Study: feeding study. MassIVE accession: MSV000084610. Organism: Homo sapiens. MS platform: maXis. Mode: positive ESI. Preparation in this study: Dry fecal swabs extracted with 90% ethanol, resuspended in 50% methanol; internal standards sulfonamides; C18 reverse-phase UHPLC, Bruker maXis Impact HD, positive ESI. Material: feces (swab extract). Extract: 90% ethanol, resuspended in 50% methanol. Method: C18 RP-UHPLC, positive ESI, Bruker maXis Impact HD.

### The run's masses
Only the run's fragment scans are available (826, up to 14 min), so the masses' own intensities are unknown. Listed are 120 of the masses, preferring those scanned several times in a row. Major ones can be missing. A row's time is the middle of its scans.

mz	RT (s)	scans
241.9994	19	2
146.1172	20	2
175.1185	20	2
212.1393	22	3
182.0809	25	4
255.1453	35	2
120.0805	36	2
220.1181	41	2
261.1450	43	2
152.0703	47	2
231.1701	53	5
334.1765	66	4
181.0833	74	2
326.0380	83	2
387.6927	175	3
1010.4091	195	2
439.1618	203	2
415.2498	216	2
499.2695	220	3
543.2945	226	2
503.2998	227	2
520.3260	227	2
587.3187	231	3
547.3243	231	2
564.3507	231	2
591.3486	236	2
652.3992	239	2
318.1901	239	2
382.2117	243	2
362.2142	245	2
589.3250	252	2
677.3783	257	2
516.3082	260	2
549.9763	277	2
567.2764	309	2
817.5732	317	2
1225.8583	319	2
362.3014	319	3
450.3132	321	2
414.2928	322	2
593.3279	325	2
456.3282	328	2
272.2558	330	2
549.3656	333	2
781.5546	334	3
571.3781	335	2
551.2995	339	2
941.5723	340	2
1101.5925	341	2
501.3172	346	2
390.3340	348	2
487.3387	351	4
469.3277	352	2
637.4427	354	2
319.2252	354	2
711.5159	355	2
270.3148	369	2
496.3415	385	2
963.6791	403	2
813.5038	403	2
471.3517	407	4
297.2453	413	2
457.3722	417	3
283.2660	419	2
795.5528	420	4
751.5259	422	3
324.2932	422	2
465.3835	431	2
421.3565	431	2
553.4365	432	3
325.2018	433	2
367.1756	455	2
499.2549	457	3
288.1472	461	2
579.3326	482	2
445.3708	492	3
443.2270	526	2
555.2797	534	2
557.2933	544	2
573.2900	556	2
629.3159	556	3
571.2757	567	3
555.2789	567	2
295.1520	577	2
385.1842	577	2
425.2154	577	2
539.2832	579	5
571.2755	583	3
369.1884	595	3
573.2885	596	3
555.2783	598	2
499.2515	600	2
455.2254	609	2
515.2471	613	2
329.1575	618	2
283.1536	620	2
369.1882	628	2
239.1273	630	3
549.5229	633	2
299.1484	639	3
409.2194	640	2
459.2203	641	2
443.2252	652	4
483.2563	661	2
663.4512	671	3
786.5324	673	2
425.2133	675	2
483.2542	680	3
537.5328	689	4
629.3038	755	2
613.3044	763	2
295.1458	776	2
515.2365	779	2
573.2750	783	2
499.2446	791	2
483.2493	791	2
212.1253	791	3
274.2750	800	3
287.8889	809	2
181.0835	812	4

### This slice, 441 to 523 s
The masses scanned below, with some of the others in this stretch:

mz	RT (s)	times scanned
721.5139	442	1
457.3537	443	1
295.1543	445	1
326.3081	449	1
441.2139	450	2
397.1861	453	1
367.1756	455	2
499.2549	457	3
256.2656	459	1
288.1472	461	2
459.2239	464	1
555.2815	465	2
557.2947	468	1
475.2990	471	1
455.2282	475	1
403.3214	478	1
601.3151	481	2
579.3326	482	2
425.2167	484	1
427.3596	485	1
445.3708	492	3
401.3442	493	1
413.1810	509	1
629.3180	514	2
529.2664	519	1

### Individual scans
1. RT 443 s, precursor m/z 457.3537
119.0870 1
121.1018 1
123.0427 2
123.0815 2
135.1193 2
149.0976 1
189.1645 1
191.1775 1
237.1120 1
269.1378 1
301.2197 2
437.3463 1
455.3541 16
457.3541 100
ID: By mass alone: 121.1018 C9H13+. No formula scored well. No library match.

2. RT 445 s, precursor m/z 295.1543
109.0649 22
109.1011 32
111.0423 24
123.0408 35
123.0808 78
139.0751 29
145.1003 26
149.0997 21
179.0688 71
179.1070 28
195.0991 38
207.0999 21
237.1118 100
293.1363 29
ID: Candidate ion formulas, none certain: C16H23O5+, score 0.48. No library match.

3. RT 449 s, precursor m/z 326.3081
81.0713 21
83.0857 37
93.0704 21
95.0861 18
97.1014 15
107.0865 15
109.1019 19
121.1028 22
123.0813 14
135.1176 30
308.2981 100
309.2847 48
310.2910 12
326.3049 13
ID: Losses from the precursor: H2O to 308.2981. By mass alone: 109.1019 C8H13+, 107.0865 C8H11+, 97.1014 C7H13+, 95.0861 C7H11+, 93.0704 C7H9+, 83.0857 C6H11+, 81.0713 C6H9+. No formula scored well. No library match.

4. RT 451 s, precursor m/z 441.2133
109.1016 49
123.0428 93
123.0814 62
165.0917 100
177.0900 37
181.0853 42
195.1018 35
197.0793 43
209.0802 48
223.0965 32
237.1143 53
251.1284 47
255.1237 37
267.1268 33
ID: By mass alone: 109.1016 C8H13+. No formula scored well. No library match.

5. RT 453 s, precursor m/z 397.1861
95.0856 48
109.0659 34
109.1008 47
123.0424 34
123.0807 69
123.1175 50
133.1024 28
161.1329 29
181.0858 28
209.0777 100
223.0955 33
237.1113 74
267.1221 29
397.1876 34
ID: By mass alone: 123.1175 C9H15+, 109.0659 C7H9O+. Candidate ion formulas, none certain: C20H29O8+, score 0.30. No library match.

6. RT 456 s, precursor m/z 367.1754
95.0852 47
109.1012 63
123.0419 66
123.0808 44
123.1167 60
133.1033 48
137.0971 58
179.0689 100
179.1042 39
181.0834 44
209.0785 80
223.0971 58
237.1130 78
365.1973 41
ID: Best ion formula, uncertain: C19H27O7+. This scan alone may not settle the call. Confidence 0.72.
Peak formulas, by exact mass: 95.0852: C7H11+; 109.1012: C8H13+; 123.0419: C7H7O2+; 123.1167: C9H15+; 137.0971: C9H13O+; 179.0689: C10H11O3+; 179.1042: C11H15O2+; 181.0834: C10H13O3+; 209.0785: C11H13O4+; 223.0971: C12H15O4+; 237.1130: C13H17O4+

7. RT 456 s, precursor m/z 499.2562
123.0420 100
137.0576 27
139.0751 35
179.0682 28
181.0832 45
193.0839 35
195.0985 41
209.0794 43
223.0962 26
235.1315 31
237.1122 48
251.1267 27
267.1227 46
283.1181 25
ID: No formula scored well. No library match.

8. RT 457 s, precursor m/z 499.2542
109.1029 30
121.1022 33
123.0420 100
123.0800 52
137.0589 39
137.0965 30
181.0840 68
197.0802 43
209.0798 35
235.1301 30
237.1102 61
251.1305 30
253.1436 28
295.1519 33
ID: Best ion formula, uncertain: C23H40NaO10+. Confidence 0.56.
Peak formulas, by exact mass: 121.1022: C9H13+; 137.0589: C8H9O2+; 137.0965: C9H13O+; 197.0802: C10H13O4+; 253.1436: C14H21O4+

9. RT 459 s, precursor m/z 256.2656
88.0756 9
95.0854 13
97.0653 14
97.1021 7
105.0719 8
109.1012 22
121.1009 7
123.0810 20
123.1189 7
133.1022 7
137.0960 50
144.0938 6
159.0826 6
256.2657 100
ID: Best ion formula, uncertain: C16H34NO+. This scan alone may not settle the call.

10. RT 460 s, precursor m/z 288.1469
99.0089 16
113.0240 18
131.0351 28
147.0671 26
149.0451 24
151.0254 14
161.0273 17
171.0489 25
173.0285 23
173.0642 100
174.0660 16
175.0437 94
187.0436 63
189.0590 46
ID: By mass alone: 113.0240 C5H5O3+, 99.0089 C4H3O3+. No formula scored well. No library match.

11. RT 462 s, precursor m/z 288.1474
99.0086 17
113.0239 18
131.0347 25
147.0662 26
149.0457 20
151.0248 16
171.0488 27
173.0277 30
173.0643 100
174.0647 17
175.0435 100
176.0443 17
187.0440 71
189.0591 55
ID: By mass alone: 113.0239 C5H5O3+, 99.0086 C4H3O3+. No formula scored well. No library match.

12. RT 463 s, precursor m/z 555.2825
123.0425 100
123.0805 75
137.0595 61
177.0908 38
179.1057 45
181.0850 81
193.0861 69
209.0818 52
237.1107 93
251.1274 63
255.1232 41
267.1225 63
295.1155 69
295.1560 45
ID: No formula scored well. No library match.

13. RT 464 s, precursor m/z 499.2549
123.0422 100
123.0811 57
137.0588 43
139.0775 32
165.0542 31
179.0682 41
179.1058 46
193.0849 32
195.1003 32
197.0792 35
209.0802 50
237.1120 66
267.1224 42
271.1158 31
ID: Candidate ion formulas, none certain: C25H39O10+, score 0.09. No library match.

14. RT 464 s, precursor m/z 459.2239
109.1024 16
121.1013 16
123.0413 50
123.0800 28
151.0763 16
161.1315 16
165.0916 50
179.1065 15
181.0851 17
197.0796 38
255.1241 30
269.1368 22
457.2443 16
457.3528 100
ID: By mass alone: 121.1013 C9H13+, 109.1024 C8H13+. No formula scored well. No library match.

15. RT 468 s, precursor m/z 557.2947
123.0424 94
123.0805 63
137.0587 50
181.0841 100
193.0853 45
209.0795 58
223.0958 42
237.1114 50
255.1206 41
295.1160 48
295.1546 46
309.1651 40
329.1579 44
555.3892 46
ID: Candidate ion formulas, none certain: C28H45O11+, score 0.13. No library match.

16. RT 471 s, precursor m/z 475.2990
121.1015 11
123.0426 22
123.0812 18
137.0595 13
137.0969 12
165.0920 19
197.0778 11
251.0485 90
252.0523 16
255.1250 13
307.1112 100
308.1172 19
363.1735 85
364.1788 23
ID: Best ion formula, uncertain: C28H44O4P+. This scan alone may not settle the call.

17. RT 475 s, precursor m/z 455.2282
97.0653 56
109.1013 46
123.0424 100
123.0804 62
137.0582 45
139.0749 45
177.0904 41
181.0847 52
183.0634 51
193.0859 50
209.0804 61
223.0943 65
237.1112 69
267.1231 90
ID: C21H36NaO9+; most likely C21H36O9 as [M+Na]+. No structure assigned. This scan alone may not settle the call. Confidence 0.77.
Peak formulas, by exact mass: 97.0653: C6H9O+; 109.1013: C8H13+; 139.0749: C8H11O2+; 177.0904: C11H13O2+; 193.0859: C11H13O3+; 209.0804: C11H13O4+; 267.1231: C14H19O5+

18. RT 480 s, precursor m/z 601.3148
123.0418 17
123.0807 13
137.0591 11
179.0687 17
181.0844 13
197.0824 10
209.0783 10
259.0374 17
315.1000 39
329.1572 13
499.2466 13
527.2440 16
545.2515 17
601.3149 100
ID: Losses from the precursor: C4H8 to 545.2515. Candidate ion formulas, none certain: C37H45O7+, score 0.16. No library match.

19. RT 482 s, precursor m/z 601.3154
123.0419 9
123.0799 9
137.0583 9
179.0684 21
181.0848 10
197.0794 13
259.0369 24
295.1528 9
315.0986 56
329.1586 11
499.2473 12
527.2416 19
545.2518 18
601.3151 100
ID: Losses from the precursor: C4H8 to 545.2518. Candidate ion formulas, none certain: C37H45O7+, score 0.11. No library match.

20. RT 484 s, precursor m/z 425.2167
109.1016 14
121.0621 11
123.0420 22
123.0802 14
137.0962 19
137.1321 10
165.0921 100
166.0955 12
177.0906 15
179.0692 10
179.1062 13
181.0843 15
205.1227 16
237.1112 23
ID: By mass alone: 109.1016 C8H13+. Candidate ion formulas, none certain: C23H29N4O4+, score 0.17. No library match.

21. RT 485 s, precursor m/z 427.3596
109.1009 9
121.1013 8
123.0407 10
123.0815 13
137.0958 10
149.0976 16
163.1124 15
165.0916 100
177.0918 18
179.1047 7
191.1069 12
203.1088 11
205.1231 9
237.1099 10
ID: Best ion formula, uncertain: C29H47O2+. This scan alone may not settle the call. Confidence 0.87.
Possible structures for C29H46O2 [M+H]+ (probability): 0.37 CC(C)=CCCC(C)=CCCC(C)CCCC1(C)CCc2c(C)c(O)c(C)c(C)c2O1; 0.03 CC(C)=CCCC(C)=CCCC(C)=CCCC(C)CCc1c(C)c(O)c(C)c(C)c1O; 0.60 other
Peak formulas, by exact mass: 109.1009: C8H13+; 121.1013: C9H13+; 137.0958: C9H13O+; 163.1124: C11H15O+; 165.0916: C10H13O2+; 177.0918: C11H13O2+; 179.1047: C11H15O2+; 191.1069: C12H15O2+; 205.1231: C13H17O2+

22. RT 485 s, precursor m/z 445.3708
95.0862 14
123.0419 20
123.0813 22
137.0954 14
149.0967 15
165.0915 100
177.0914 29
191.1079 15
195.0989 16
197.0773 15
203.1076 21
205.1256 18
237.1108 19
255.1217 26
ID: Best ion formula, uncertain: C29H49O3+. This scan alone may not settle the call. Confidence 0.78.
Peak formulas, by exact mass: 95.0862: C7H11+; 123.0419: C7H7O2+; 137.0954: C9H13O+; 149.0967: C10H13O+; 165.0915: C10H13O2+; 177.0914: C11H13O2+; 191.1079: C12H15O2+; 195.0989: C11H15O3+; 203.1076: C13H15O2+

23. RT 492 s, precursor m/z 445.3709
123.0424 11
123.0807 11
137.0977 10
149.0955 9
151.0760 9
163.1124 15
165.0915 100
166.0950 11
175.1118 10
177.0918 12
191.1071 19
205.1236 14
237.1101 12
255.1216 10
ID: C29H49O3+; most likely C29H48O3 as [M+H]+. No structure assigned. This scan alone may not settle the call. Confidence 0.75.
Possible structures for C29H48O3 [M+H]+ (probability): 0.06 C=C(C)CCCC(C)CCCC(C)CCCC(C)(O)CCC1=C(C)C(=O)C(C)=C(C)C1=O; 0.06 Cc1c(C)c2c(c(C=O)c1O)CCC(C)(CCCC(C)CCCC(C)CCCC(C)C)O2; 0.04 Cc1c(C)c2c(c(C)c1O)CCC(C)(CCCC(C)CCCC(C)CCCC(C)C=O)O2 (in silico); 0.04 Cc1c(C)c2c(c(C)c1O)CCC(C)(CCCC(C)CCCC(C)CCCC1(C)CO1)O2 (in silico); 0.80 other
Peak formulas, by exact mass: 123.0424: C7H7O2+; 149.0955: C10H13O+; 151.0760: C9H11O2+; 163.1124: C11H15O+; 165.0915: C10H13O2+; 175.1118: C12H15O+; 177.0918: C11H13O2+; 191.1071: C12H15O2+; 205.1236: C13H17O2+

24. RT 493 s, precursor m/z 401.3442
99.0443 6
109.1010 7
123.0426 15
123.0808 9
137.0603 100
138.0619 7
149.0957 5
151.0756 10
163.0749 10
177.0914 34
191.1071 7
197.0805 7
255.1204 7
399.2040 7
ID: Ion formula C27H45O2+; adduct and structure open. Confidence 0.99.
Peak formulas, by exact mass: 99.0443: C5H7O2+; 109.1010: C8H13+; 123.0426: C7H7O2+; 137.0603: C8H9O2+; 149.0957: C10H13O+; 151.0756: C9H11O2+; 163.0749: C10H11O2+; 177.0914: C11H13O2+; 191.1071: C12H15O2+

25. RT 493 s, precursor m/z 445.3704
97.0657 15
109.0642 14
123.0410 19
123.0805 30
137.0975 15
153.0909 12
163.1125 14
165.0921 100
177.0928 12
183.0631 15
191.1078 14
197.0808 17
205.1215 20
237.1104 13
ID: C29H49O3+; most likely C29H48O3 as [M+H]+. No structure assigned. Confidence 0.74.
Peak formulas, by exact mass: 97.0657: C6H9O+; 109.0642: C7H9O+; 153.0909: C9H13O2+; 163.1125: C11H15O+; 165.0921: C10H13O2+; 191.1078: C12H15O2+; 205.1215: C13H17O2+

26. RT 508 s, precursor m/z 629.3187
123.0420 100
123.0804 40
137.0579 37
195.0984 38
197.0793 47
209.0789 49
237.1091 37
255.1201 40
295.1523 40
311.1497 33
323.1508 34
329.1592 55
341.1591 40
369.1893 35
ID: No formula scored well. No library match.

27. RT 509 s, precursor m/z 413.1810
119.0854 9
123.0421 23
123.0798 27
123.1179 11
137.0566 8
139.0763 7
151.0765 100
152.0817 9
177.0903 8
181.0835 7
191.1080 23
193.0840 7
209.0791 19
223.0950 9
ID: By mass alone: 123.1179 C9H15+. No formula scored well. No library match.

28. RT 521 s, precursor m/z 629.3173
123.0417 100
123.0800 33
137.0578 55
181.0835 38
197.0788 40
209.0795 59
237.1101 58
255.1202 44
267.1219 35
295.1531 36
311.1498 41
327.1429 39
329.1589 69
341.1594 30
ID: Candidate ion formulas, none certain: C31H49O13+, score 0.13. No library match.

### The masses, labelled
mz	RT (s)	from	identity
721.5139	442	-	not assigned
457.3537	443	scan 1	not assigned
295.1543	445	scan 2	not assigned
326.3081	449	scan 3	not assigned
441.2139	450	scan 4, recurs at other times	not assigned (perhaps background, or a peak's tail)
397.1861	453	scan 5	not assigned
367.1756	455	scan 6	tentatively C19H27O7+
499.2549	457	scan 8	tentatively C23H40NaO10+
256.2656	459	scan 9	tentatively C16H34NO+
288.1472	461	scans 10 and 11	not assigned
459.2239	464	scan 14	not assigned
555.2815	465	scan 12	not assigned
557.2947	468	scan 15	not assigned
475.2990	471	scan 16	tentatively C28H44O4P+
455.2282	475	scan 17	probably C21H36O9 [M+Na]+
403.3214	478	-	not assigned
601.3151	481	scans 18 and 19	not assigned
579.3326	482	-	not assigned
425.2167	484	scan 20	not assigned
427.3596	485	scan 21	tentatively C29H47O2+
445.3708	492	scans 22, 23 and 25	probably C29H48O3 [M+H]+
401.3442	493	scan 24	C27H45O2+
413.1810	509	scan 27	not assigned
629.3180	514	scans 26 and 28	not assigned
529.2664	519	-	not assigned